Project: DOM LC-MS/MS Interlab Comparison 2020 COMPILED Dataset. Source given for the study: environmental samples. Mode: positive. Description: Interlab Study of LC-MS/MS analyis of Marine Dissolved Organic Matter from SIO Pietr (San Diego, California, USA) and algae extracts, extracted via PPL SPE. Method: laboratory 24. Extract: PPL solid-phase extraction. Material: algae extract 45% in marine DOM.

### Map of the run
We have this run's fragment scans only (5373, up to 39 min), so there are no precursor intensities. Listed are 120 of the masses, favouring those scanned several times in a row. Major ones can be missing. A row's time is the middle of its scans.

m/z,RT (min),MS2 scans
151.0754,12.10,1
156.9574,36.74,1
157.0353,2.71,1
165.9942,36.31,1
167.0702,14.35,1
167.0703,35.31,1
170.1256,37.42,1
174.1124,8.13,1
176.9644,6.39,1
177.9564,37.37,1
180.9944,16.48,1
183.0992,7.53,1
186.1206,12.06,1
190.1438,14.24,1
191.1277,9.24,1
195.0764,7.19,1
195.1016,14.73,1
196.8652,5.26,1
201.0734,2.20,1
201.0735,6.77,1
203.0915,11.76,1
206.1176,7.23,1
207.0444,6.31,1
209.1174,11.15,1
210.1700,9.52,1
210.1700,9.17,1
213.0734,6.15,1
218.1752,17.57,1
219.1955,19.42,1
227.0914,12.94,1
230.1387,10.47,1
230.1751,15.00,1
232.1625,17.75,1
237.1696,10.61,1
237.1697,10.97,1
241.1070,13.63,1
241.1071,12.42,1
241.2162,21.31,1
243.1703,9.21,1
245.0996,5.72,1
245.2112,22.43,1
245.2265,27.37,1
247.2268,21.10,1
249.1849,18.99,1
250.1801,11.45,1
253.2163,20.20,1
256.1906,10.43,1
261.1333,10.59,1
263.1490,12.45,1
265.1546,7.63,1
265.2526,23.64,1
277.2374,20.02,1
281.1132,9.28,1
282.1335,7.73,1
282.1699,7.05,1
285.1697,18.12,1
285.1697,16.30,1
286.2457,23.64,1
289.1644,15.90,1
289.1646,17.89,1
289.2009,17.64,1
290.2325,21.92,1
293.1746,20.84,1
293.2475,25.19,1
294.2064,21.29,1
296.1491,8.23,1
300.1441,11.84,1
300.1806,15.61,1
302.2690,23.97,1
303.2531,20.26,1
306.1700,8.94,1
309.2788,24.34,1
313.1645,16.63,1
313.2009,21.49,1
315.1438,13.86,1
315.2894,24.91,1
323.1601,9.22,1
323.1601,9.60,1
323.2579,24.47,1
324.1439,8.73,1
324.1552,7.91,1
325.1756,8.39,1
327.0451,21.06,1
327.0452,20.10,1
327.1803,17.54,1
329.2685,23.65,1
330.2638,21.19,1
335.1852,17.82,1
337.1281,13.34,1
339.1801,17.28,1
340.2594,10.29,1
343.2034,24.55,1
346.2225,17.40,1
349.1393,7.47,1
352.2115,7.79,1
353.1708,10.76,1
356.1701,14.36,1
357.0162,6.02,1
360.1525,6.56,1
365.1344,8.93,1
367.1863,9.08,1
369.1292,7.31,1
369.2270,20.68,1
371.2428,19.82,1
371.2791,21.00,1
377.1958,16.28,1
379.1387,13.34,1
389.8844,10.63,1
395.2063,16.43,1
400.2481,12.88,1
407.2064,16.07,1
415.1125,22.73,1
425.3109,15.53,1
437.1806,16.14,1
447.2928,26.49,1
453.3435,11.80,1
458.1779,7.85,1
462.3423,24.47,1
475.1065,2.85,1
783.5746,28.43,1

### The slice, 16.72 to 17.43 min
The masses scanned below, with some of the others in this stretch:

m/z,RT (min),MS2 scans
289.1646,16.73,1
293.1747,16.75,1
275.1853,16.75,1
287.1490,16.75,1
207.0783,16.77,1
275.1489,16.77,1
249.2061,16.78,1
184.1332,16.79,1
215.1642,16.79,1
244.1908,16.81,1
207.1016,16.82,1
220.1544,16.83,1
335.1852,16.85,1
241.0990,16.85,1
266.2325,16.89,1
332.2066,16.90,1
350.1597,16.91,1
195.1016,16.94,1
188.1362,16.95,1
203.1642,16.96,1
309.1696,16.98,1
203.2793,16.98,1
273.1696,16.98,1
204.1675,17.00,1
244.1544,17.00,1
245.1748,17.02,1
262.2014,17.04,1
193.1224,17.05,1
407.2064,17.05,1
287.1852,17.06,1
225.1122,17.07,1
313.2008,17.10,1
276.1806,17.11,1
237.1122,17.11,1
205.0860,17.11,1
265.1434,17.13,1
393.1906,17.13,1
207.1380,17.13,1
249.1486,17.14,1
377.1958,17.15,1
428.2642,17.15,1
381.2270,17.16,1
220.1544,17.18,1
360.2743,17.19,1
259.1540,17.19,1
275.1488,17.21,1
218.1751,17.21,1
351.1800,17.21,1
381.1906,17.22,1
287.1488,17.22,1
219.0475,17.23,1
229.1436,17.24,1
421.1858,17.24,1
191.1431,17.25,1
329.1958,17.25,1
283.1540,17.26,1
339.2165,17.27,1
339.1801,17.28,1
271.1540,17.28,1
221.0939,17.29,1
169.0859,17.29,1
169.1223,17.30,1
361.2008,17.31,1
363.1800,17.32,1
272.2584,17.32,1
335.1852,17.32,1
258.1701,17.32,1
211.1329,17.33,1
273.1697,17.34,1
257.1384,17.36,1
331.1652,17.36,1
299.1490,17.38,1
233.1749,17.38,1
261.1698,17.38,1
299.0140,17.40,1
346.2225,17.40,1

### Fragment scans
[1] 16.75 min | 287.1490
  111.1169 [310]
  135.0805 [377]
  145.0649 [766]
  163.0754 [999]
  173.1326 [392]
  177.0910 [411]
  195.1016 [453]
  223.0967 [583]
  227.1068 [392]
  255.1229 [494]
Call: Likely formula C14H22O6 ([M+H]+, ion C14H23O6+). Estimated probability 0.91.
Fragment ions: 255.1229 C13H19O5+ (loss of CH4O); 223.0967 C12H15O4+; 195.1016 C11H15O3+ (loss of C3H8O3); 177.0910 C11H13O2+; 173.1326 C13H17+; 145.0649 C10H9O+; 135.0805 C9H11O+; 111.1169 C8H15+

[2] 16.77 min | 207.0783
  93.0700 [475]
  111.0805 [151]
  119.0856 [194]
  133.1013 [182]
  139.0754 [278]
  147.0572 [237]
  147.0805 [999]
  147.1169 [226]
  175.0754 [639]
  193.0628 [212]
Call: Tentative composition C10H16KO2+. Another ion of the same compound would help confirm this.

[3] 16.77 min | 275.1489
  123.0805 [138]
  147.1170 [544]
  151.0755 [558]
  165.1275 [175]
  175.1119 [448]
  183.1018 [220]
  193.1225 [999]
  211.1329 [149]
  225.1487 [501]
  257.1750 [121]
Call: Likely formula C13H22O6 ([M+H]+, ion C13H23O6+). Estimated probability 0.86.
Fragment ions: 211.1329 C12H19O3+ (loss of CH2O2 + H2O); 193.1225 C12H17O2+; 183.1018 C10H15O3+ (loss of C3H8O3); 175.1119 C12H15O+; 165.1275 C11H17O+; 151.0755 C9H11O2+; 147.1170 C11H15+; 123.0805 C8H11O+

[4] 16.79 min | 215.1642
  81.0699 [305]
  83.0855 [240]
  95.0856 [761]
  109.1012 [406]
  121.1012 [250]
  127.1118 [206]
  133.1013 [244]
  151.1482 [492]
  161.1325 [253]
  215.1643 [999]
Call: Likely formula C12H22O3 ([M+H]+, ion C12H23O3+). Estimated probability 0.85.
Fragment ions: 215.1643 C12H23O3+ (precursor); 161.1325 C12H17+ (loss of 3 H2O); 151.1482 C11H19+ (loss of CH2O2 + H2O); 133.1013 C10H13+; 127.1118 C8H15O+ (loss of C4H8O2); 121.1012 C9H13+; 109.1012 C8H13+; 95.0856 C7H11+; 83.0855 C6H11+; 81.0699 C6H9+

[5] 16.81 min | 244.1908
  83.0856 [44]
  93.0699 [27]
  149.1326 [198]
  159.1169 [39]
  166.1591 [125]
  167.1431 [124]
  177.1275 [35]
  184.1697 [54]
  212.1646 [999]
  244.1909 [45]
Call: Likely formula C13H25NO3 ([M+H]+, ion C13H26NO3+). Estimated probability 1.00. Likely class: Fatty Acyls.
Fragment ions: 244.1909 C13H26NO3+ (precursor); 212.1646 C12H22NO2+ (loss of CH4O); 184.1697 C11H22NO+ (loss of C2H4O2); 167.1431 C11H19O+ (loss of C2H7NO2); 166.1591 C11H20N+ (loss of C2H6O3); 149.1326 C11H17+; 83.0856 C6H11+

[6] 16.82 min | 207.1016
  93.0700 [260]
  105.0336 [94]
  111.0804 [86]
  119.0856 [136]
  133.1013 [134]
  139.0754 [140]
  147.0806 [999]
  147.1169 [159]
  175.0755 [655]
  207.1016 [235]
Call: Composition C12H15O3+; not identified further. Estimated probability 1.00.
Fragment ions: 207.1016 C12H15O3+ (precursor); 175.0755 C11H11O2+ (loss of CH4O); 147.0806 C10H11O+ (loss of C2H4O2); 139.0754 C8H11O2+ (loss of C4H4O); 133.1013 C10H13+ (loss of C2H2O3); 119.0856 C9H11+ (loss of C3H4O3); 111.0804 C7H11O+ (loss of C5H4O2); 105.0336 C7H5O+; 93.0700 C7H9+

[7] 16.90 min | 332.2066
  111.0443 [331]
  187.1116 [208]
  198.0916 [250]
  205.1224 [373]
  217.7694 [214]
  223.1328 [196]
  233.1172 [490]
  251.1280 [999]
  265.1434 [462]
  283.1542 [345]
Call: Likely formula C16H26O6 ([M+NH4]+, ion C16H30NO6+). Estimated probability 0.96.
Fragment ions: 283.1542 C15H23O5+; 265.1434 C15H21O4+; 251.1280 C14H19O4+; 233.1172 C14H17O3+; 223.1328 C13H19O3+; 205.1224 C13H17O2+; 187.1116 C13H15O+; 111.0443 C6H7O2+

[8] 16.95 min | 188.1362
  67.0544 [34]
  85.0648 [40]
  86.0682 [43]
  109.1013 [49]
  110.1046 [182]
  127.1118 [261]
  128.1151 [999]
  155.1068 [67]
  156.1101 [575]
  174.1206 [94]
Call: Composition C10H19O3+; not identified further. What was isolated is the M+1 isotope of that ion.

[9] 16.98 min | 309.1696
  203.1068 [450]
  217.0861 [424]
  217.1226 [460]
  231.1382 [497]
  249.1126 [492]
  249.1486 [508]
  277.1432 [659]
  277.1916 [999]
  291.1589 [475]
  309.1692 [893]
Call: Composition C17H25O5+; not identified further. Estimated probability 0.99.
Fragment ions: 309.1692 C17H25O5+ (precursor); 291.1589 C17H23O4+ (loss of H2O); 277.1432 C16H21O4+ (loss of CH4O); 249.1486 C15H21O3+ (loss of C2H4O2); 249.1126 C14H17O4+ (loss of C3H8O); 231.1382 C15H19O2+ (loss of C2H6O3); 217.1226 C14H17O2+ (loss of C3H8O3); 203.1068 C13H15O2+

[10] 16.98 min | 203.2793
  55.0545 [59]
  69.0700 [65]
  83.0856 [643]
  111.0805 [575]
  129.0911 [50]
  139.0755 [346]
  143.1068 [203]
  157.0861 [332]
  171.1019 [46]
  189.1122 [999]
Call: No confident match or formula.

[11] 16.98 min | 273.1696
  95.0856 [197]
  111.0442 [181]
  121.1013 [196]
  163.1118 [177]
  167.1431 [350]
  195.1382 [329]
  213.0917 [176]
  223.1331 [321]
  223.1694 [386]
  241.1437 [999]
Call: Likely formula C14H24O5 ([M+H]+, ion C14H25O5+). Estimated probability 0.94.
Fragment ions: 241.1437 C13H21O4+ (loss of CH4O); 223.1331 C13H19O3+; 195.1382 C12H19O2+ (loss of C2H6O3); 167.1431 C11H19O+; 163.1118 C11H15O+; 121.1013 C9H13+; 111.0442 C6H7O2+; 95.0856 C7H11+

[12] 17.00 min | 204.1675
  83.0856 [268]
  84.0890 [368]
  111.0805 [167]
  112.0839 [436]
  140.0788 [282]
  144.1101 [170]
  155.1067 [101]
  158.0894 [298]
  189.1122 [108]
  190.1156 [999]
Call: Composition C11H23O3+; not identified further. What was isolated is the M+1 isotope of that ion.

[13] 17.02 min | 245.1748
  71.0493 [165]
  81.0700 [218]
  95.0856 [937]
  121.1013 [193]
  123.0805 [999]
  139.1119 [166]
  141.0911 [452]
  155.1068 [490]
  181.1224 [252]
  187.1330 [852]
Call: Likely formula C13H24O4 ([M+H]+, ion C13H25O4+). Estimated probability 0.86.
Fragment ions: 187.1330 C10H19O3+ (loss of C3H6O); 181.1224 C11H17O2+; 155.1068 C9H15O2+ (loss of C4H10O2); 141.0911 C8H13O2+; 139.1119 C9H15O+; 123.0805 C8H11O+; 121.1013 C9H13+; 95.0856 C7H11+; 81.0700 C6H9+; 71.0493 C4H7O+

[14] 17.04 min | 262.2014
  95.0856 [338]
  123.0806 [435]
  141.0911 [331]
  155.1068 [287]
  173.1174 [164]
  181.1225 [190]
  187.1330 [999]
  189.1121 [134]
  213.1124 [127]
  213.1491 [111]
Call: Likely formula C13H24O4 ([M+NH4]+, ion C13H28NO4+). Estimated probability 0.90.
Fragment ions: 213.1491 C12H21O3+; 189.1121 C9H17O4+ (loss of C4H11N); 187.1330 C10H19O3+ (loss of C3H9NO); 181.1225 C11H17O2+; 173.1174 C9H17O3+ (loss of C4H11NO); 141.0911 C8H13O2+; 123.0806 C8H11O+; 95.0856 C7H11+

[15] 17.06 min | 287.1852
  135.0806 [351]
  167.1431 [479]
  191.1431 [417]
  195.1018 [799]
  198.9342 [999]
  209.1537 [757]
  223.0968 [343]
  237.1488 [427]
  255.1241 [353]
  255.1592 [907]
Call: Likely formula C15H26O5 ([M+H]+, ion C15H27O5+). Estimated probability 0.84.
Fragment ions: 255.1592 C14H23O4+ (loss of CH4O); 237.1488 C14H21O3+; 209.1537 C13H21O2+ (loss of C2H6O3); 191.1431 C13H19O+; 167.1431 C11H19O+; 135.0806 C9H11O+

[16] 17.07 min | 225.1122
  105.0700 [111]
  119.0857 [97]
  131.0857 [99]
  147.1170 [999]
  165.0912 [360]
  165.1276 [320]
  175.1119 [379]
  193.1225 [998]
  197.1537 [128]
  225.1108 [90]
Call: Tentative composition C12H17O4+. May be an in-source fragment. Estimated probability 0.65.
Fragment ions: 225.1108 C12H17O4+ (precursor); 165.0912 C10H13O2+ (loss of C2H4O2); 147.1170 C11H15+ (loss of CH2O4); 131.0857 C10H11+ (loss of C2H6O4); 119.0857 C9H11+; 105.0700 C8H9+

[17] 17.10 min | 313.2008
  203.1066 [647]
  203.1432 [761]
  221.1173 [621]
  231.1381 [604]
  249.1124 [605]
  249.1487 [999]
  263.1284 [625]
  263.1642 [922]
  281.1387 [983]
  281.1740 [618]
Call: Likely formula C17H28O5 ([M+H]+, ion C17H29O5+). Estimated probability 0.83.
Fragment ions: 281.1740 C16H25O4+ (loss of CH4O); 263.1642 C16H23O3+; 249.1487 C15H21O3+; 231.1381 C15H19O2+; 203.1432 C14H19O+

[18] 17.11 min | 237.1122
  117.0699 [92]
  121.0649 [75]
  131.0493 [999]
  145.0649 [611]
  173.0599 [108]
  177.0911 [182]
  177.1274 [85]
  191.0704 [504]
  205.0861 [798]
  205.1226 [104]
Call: Likely formula C13H16O4 ([M+H]+, ion C13H17O4+). Estimated probability 0.90.
Fragment ions: 205.0861 C12H13O3+ (loss of CH4O); 191.0704 C11H11O3+ (loss of C2H6O); 177.0911 C11H13O2+ (loss of C2H4O2); 173.0599 C11H9O2+; 145.0649 C10H9O+ (loss of C3H8O3); 131.0493 C9H7O+; 121.0649 C8H9O+; 117.0699 C9H9+

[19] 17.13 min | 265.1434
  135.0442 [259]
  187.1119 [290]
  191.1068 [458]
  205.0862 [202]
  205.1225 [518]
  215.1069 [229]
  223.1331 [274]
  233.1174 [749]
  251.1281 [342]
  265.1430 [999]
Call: Composition C15H21O4+; not identified further. Estimated probability 1.00.
Fragment ions: 265.1430 C15H21O4+ (precursor); 251.1281 C14H19O4+ (loss of CH2); 233.1174 C14H17O3+ (loss of CH4O); 223.1331 C13H19O3+ (loss of C2H2O); 215.1069 C14H15O2+; 205.1225 C13H17O2+ (loss of C2H4O2); 205.0862 C12H13O3+ (loss of C3H8O); 191.1068 C12H15O2+ (loss of C3H6O2); 187.1119 C13H15O+ (loss of C2H6O3); 135.0442 C8H7O2+

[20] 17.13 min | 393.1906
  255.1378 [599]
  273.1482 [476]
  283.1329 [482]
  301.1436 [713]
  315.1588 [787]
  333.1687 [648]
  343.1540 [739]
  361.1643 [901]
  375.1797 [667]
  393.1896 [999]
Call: Likely formula C21H28O7 ([M+H]+, ion C21H29O7+). Estimated probability 0.86.
Fragment ions: 393.1896 C21H29O7+ (precursor); 375.1797 C21H27O6+ (loss of H2O); 361.1643 C20H25O6+ (loss of CH4O); 343.1540 C20H23O5+; 315.1588 C19H23O4+ (loss of C2H6O3); 301.1436 C18H21O4+ (loss of C3H8O3); 283.1329 C18H19O3+; 273.1482 C17H21O3+; 255.1378 C17H19O2+

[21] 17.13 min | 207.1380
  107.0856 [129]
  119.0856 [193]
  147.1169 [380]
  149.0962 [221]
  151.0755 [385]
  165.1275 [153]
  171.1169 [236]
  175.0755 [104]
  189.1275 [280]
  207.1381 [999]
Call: Composition C13H19O2+; not identified further. Estimated probability 1.00.
Fragment ions: 207.1381 C13H19O2+ (precursor); 189.1275 C13H17O+ (loss of H2O); 171.1169 C13H15+ (loss of 2 H2O); 165.1275 C11H17O+ (loss of C2H2O); 151.0755 C9H11O2+ (loss of C4H8); 149.0962 C10H13O+ (loss of C3H6O); 147.1169 C11H15+ (loss of C2H4O2); 119.0856 C9H11+ (loss of C4H8O2); 107.0856 C8H11+

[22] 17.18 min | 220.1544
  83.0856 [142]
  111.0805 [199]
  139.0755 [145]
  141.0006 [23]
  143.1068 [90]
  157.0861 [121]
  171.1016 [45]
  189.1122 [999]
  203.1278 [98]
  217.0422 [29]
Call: Likely formula C10H18O4 ([M+NH4]+, ion C10H22NO4+). Estimated probability 0.98. Likely class: Fatty Acyls.
Fragment ions: 203.1278 C10H19O4+ (loss of NH3); 189.1122 C9H17O4+ (loss of CH5N); 171.1016 C9H15O3+; 157.0861 C8H13O3+; 143.1068 C8H15O2+ (loss of C2H7NO2); 139.0755 C8H11O2+; 111.0805 C7H11O+; 83.0856 C6H11+
Chance of each structure for C10H18O4 [M+NH4]+: 43% Dimethyl suberate, COC(=O)CCCCCCC(=O)OC; 4% COC(=O)CCCCCCCC(=O)O; 3% Sebacic acid, O=C(O)CCCCCCCCC(=O)O; 50% not listed

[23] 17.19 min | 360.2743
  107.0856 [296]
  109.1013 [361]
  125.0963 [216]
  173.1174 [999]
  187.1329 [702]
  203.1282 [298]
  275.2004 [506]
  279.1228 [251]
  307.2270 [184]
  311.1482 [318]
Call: Likely formula C19H34O5 ([M+NH4]+, ion C19H38NO5+). Estimated probability 0.93.
Fragment ions: 307.2270 C19H31O3+ (loss of 2 H2O + NH3); 275.2004 C18H27O2+; 203.1282 C10H19O4+; 187.1329 C10H19O3+; 173.1174 C9H17O3+; 125.0963 C8H13O+; 109.1013 C8H13+; 107.0856 C8H11+

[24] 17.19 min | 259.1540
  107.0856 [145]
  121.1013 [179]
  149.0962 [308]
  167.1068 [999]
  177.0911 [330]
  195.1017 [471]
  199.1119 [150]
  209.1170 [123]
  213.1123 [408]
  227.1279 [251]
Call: Likely formula C13H22O5 ([M+H]+, ion C13H23O5+). Estimated probability 0.96.
Fragment ions: 227.1279 C12H19O4+ (loss of CH4O); 213.1123 C11H17O4+ (loss of C2H6O); 209.1170 C12H17O3+; 195.1017 C11H15O3+; 177.0911 C11H13O2+; 167.1068 C10H15O2+ (loss of C3H8O3); 149.0962 C10H13O+; 121.1013 C9H13+; 107.0856 C8H11+
Chance of each structure for C13H22O5 [M+H]+: 13% dimethyl 4-oxoundecanedioate, COC(=O)CCCCCCC(=O)CCC(=O)OC; 87% not listed

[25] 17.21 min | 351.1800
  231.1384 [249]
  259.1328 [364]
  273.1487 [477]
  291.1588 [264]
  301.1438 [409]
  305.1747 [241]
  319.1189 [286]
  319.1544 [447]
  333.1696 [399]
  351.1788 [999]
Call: Likely formula C19H26O6 ([M+H]+, ion C19H27O6+). Estimated probability 0.88.
Fragment ions: 351.1788 C19H27O6+ (precursor); 333.1696 C19H25O5+ (loss of H2O); 319.1544 C18H23O5+ (loss of CH4O); 305.1747 C18H25O4+ (loss of CH2O2); 301.1438 C18H21O4+; 291.1588 C17H23O4+ (loss of C2H4O2); 273.1487 C17H21O3+ (loss of C2H6O3); 259.1328 C16H19O3+ (loss of C3H8O3); 231.1384 C15H19O2+

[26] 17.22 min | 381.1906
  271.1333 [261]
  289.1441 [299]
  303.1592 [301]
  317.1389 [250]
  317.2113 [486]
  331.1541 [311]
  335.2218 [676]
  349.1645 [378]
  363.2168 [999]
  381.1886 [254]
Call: Likely formula C20H28O7 ([M+H]+, ion C20H29O7+). Estimated probability 0.84.
Fragment ions: 381.1886 C20H29O7+ (precursor); 349.1645 C19H25O6+ (loss of CH4O); 331.1541 C19H23O5+; 317.1389 C18H21O5+; 303.1592 C18H23O4+ (loss of C2H6O3); 289.1441 C17H21O4+ (loss of C3H8O3); 271.1333 C17H19O3+

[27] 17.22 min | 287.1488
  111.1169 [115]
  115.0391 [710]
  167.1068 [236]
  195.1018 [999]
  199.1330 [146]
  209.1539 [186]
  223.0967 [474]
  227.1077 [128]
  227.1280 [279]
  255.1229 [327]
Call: Likely formula C14H22O6 ([M+H]+, ion C14H23O6+). Estimated probability 0.98.
Fragment ions: 255.1229 C13H19O5+ (loss of CH4O); 227.1280 C12H19O4+ (loss of C2H4O2); 223.0967 C12H15O4+; 209.1539 C13H21O2+ (loss of CH2O4); 199.1330 C11H19O3+ (loss of C3H4O3); 195.1018 C11H15O3+ (loss of C3H8O3); 167.1068 C10H15O2+; 115.0391 C5H7O3+; 111.1169 C8H15+

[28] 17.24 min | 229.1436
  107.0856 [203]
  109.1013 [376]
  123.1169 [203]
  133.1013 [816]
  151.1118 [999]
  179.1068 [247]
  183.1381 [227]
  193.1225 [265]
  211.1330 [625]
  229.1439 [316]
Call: Likely formula C12H20O4 ([M+H]+, ion C12H21O4+). Estimated probability 0.97.
Fragment ions: 229.1439 C12H21O4+ (precursor); 211.1330 C12H19O3+ (loss of H2O); 193.1225 C12H17O2+ (loss of 2 H2O); 183.1381 C11H19O2+ (loss of CH2O2); 179.1068 C11H15O2+; 151.1118 C10H15O+ (loss of C2H6O3); 133.1013 C10H13+; 123.1169 C9H15+; 109.1013 C8H13+; 107.0856 C8H11+

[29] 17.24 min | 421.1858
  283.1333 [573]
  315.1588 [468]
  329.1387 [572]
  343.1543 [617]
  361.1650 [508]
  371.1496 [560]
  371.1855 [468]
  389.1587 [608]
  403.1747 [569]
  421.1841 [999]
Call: Likely formula C22H28O8 ([M+H]+, ion C22H29O8+). Estimated probability 0.84.
Fragment ions: 421.1841 C22H29O8+ (precursor); 403.1747 C22H27O7+ (loss of H2O); 389.1587 C21H25O7+ (loss of CH4O); 371.1496 C21H23O6+; 361.1650 C20H25O6+ (loss of C2H4O2); 343.1543 C20H23O5+ (loss of C2H6O3); 329.1387 C19H21O5+ (loss of C3H8O3); 315.1588 C19H23O4+; 283.1333 C18H19O3+

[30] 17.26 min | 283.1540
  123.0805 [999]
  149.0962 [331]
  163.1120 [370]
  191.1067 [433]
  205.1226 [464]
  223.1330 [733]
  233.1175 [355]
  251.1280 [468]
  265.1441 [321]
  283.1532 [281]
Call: Likely formula C15H22O5 ([M+H]+, ion C15H23O5+). Estimated probability 0.76.
Fragment ions: 283.1532 C15H23O5+ (precursor); 265.1441 C15H21O4+ (loss of H2O); 251.1280 C14H19O4+ (loss of CH4O); 233.1175 C14H17O3+; 223.1330 C13H19O3+ (loss of C2H4O2); 205.1226 C13H17O2+ (loss of C2H6O3); 191.1067 C12H15O2+ (loss of C3H8O3); 163.1120 C11H15O+; 149.0962 C10H13O+; 123.0805 C8H11O+

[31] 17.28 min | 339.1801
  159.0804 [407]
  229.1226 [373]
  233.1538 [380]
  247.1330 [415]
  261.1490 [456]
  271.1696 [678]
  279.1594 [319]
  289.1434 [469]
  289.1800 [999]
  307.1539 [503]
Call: Likely formula C18H26O6 ([M+H]+, ion C18H27O6+). Estimated probability 0.73.
Fragment ions: 307.1539 C17H23O5+ (loss of CH4O); 289.1434 C17H21O4+; 279.1594 C16H23O4+ (loss of C2H4O2); 261.1490 C16H21O3+ (loss of C2H6O3); 247.1330 C15H19O3+ (loss of C3H8O3); 233.1538 C15H21O2+; 229.1226 C15H17O2+; 159.0804 C11H11O+

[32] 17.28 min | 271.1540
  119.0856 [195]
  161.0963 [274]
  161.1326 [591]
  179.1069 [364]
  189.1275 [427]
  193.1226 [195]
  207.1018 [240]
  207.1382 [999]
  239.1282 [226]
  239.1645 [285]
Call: Composition C14H23O5+; not identified further. Estimated probability 0.97.
Fragment ions: 239.1282 C13H19O4+ (loss of CH4O); 207.1382 C13H19O2+ (loss of CH2O2 + H2O); 207.1018 C12H15O3+; 193.1226 C12H17O2+ (loss of C2H6O3); 189.1275 C13H17O+; 179.1069 C11H15O2+ (loss of C3H8O3); 161.1326 C12H17+; 161.0963 C11H13O+; 119.0856 C9H11+

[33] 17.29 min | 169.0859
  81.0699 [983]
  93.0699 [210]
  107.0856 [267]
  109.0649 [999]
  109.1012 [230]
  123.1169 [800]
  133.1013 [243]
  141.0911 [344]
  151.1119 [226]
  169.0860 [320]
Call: Composition C9H13O3+; not identified further. Estimated probability 0.99.
Fragment ions: 169.0860 C9H13O3+ (precursor); 141.0911 C8H13O2+ (loss of CO); 109.0649 C7H9O+ (loss of C2H4O2); 107.0856 C8H11+ (loss of CH2O3); 93.0699 C7H9+ (loss of C2H4O3); 81.0699 C6H9+ (loss of C3H4O3)

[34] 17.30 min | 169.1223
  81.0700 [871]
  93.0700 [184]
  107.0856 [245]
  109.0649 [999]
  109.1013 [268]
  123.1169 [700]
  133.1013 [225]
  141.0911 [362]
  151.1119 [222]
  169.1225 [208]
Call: Composition C10H17O2+; not identified further. Estimated probability 1.00.
Fragment ions: 169.1225 C10H17O2+ (precursor); 151.1119 C10H15O+ (loss of H2O); 141.0911 C8H13O2+ (loss of C2H4); 133.1013 C10H13+ (loss of 2 H2O); 123.1169 C9H15+ (loss of CH2O2); 109.1013 C8H13+ (loss of C2H4O2); 109.0649 C7H9O+ (loss of C3H8O); 107.0856 C8H11+ (loss of C2H6O2); 93.0700 C7H9+ (loss of C3H8O2); 81.0700 C6H9+ (loss of C4H8O2)

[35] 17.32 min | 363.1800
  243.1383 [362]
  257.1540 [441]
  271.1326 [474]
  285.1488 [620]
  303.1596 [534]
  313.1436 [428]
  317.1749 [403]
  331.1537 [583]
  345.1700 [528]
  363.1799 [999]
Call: Likely formula C20H26O6 ([M+H]+, ion C20H27O6+). Estimated probability 0.89.
Fragment ions: 363.1799 C20H27O6+ (precursor); 345.1700 C20H25O5+ (loss of H2O); 331.1537 C19H23O5+ (loss of CH4O); 317.1749 C19H25O4+ (loss of CH2O2); 313.1436 C19H21O4+; 303.1596 C18H23O4+ (loss of C2H4O2); 285.1488 C18H21O3+ (loss of C2H6O3); 271.1326 C17H19O3+ (loss of C3H8O3); 257.1540 C17H21O2+; 243.1383 C16H19O2+

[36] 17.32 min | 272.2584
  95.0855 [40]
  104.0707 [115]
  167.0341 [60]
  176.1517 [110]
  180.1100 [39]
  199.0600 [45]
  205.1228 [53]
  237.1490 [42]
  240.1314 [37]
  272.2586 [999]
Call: Tentative composition C16H34NO2+.

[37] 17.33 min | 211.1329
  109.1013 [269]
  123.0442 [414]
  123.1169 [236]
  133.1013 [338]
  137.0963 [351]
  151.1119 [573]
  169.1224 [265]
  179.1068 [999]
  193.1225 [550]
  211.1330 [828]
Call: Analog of Methyl jasmonate (CCC=CCC1C(=O)CCC1CC(=O)OC); mass difference -14.0157, -CH2. 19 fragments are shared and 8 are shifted. Likely C12H18O3, observed as [M+H]+. Treat the relationship as a lead only.
Fragment ions: 211.1330 C12H19O3+ (precursor); 193.1225 C12H17O2+ (loss of H2O); 179.1068 C11H15O2+ (loss of CH4O); 151.1119 C10H15O+ (loss of C2H4O2); 137.0963 C9H13O+ (loss of C3H6O2); 133.1013 C10H13+ (loss of C2H6O3); 123.1169 C9H15+ (loss of C3H4O3); 123.0442 C7H7O2+ (loss of C5H12O); 109.1013 C8H13+

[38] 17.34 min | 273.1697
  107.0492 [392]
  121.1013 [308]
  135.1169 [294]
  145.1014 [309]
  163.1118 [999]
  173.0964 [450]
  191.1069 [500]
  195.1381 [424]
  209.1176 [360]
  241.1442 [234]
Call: Likely formula C14H24O5 ([M+H]+, ion C14H25O5+). Estimated probability 0.93.
Fragment ions: 241.1442 C13H21O4+ (loss of CH4O); 209.1176 C12H17O3+; 195.1381 C12H19O2+ (loss of C2H6O3); 191.1069 C12H15O2+; 173.0964 C12H13O+; 163.1118 C11H15O+; 145.1014 C11H13+; 135.1169 C10H15+; 121.1013 C9H13+; 107.0492 C7H7O+

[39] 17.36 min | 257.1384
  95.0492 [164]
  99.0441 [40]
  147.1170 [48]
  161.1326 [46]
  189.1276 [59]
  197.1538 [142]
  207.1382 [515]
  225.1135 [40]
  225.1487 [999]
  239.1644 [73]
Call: Tentative composition C13H21O5+.

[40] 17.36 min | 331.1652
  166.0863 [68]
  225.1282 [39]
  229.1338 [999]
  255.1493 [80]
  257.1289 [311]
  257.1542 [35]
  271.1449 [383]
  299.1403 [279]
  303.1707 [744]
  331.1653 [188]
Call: Likely formula C18H22N2O4 ([M+H]+, ion C18H23N2O4+). Estimated probability 0.85.
Fragment ions: 331.1653 C18H23N2O4+ (precursor); 303.1707 C17H23N2O3+ (loss of CO); 271.1449 C16H19N2O2+ (loss of C2H4O2); 257.1289 C15H17N2O2+ (loss of C3H6O2); 255.1493 C16H19N2O+ (loss of C2H4O3); 229.1338 C14H17N2O+; 166.0863 C9H12NO2+

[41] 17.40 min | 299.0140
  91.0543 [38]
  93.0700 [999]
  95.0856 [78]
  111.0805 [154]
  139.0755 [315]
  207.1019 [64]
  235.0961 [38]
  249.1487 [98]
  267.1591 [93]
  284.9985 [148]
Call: Ranked ion formulas (unconfirmed): C13H12ClO4S+, score 0.50; C10H12BrN4O2+, score 0.09. The first would be C13H11ClO4S as [M+H]+. If C13H12ClO4S+: fragment formulas: 284.9985 C12H10ClO4S+, 93.0700 C7H9+.

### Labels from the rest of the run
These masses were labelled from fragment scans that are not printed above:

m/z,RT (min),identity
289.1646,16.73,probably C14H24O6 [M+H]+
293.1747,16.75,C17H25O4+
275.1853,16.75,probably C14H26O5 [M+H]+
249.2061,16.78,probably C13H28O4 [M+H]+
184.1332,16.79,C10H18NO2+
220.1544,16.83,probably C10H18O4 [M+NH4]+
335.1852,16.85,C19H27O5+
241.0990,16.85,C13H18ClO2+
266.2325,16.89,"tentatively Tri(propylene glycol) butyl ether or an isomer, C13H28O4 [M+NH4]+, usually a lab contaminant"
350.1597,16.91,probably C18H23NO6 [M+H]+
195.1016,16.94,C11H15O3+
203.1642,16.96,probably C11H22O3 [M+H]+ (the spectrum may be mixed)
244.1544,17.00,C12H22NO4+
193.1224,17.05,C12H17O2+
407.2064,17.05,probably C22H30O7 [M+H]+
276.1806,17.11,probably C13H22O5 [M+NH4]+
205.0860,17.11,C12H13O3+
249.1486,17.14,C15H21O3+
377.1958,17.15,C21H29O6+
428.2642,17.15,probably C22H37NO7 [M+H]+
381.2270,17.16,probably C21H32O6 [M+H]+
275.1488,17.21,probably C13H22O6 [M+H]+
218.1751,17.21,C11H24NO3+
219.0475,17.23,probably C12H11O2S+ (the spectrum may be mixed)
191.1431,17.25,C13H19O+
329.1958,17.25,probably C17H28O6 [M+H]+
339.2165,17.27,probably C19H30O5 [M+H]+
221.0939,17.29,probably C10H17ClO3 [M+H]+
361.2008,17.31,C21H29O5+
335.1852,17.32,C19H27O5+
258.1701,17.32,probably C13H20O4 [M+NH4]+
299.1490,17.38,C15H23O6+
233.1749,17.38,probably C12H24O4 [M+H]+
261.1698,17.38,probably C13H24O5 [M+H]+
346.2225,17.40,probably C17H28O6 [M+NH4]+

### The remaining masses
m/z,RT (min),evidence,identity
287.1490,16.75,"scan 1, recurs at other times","probably C14H22O6 [M+H]+ (perhaps background, or a peak's tail)"
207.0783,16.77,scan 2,tentatively C10H16KO2+
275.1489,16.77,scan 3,probably C13H22O6 [M+H]+
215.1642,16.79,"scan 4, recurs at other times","probably C12H22O3 [M+H]+ (perhaps background, or a peak's tail)"
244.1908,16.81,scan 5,probably C13H25NO3 [M+H]+
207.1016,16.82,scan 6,C12H15O3+
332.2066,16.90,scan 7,probably C16H26O6 [M+NH4]+
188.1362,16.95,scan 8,perhaps an isotope peak of C10H19O3+
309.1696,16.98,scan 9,C17H25O5+
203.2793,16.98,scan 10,unknown
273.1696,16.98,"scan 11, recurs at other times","probably C14H24O5 [M+H]+ (perhaps background, or a peak's tail)"
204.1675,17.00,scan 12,perhaps an isotope peak of C11H23O3+
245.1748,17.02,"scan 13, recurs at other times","probably C13H24O4 [M+H]+ (perhaps background, or a peak's tail)"
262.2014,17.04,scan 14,probably C13H24O4 [M+NH4]+
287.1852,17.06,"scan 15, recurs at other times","probably C15H26O5 [M+H]+ (perhaps background, or a peak's tail)"
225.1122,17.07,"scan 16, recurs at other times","tentatively C12H17O4+ (perhaps background, or a peak's tail)"
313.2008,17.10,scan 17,probably C17H28O5 [M+H]+
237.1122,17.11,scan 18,probably C13H16O4 [M+H]+
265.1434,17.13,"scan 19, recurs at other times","C15H21O4+ (perhaps background, or a peak's tail)"
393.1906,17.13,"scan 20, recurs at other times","probably C21H28O7 [M+H]+ (perhaps background, or a peak's tail)"
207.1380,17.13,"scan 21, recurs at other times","C13H19O2+ (perhaps background, or a peak's tail)"
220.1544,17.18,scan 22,probably C10H18O4 [M+NH4]+
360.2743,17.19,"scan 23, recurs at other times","probably C19H34O5 [M+NH4]+ (perhaps background, or a peak's tail)"
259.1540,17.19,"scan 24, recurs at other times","probably C13H22O5 [M+H]+ (perhaps background, or a peak's tail)"
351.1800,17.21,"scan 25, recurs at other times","probably C19H26O6 [M+H]+ (perhaps background, or a peak's tail)"
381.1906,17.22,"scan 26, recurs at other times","probably C20H28O7 [M+H]+ (perhaps background, or a peak's tail)"
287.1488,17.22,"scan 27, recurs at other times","probably C14H22O6 [M+H]+ (perhaps background, or a peak's tail)"
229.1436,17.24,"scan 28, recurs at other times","probably C12H20O4 [M+H]+ (perhaps background, or a peak's tail)"
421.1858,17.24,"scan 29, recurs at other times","probably C22H28O8 [M+H]+ (perhaps background, or a peak's tail)"
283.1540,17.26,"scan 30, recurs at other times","probably C15H22O5 [M+H]+ (perhaps background, or a peak's tail)"
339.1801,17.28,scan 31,probably C18H26O6 [M+H]+
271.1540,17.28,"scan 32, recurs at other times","C14H23O5+ (perhaps background, or a peak's tail)"
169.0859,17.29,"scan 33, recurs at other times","C9H13O3+ (perhaps background, or a peak's tail)"
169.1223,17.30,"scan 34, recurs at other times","C10H17O2+ (perhaps background, or a peak's tail)"
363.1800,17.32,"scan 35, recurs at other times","probably C20H26O6 [M+H]+ (perhaps background, or a peak's tail)"
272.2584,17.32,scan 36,tentatively C16H34NO2+
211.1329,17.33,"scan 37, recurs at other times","probably C12H18O3 [M+H]+ (perhaps background, or a peak's tail)"
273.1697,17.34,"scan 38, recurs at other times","probably C14H24O5 [M+H]+ (perhaps background, or a peak's tail)"
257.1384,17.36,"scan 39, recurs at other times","tentatively C13H21O5+ (perhaps background, or a peak's tail)"
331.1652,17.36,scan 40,probably C18H22N2O4 [M+H]+
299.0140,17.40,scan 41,unknown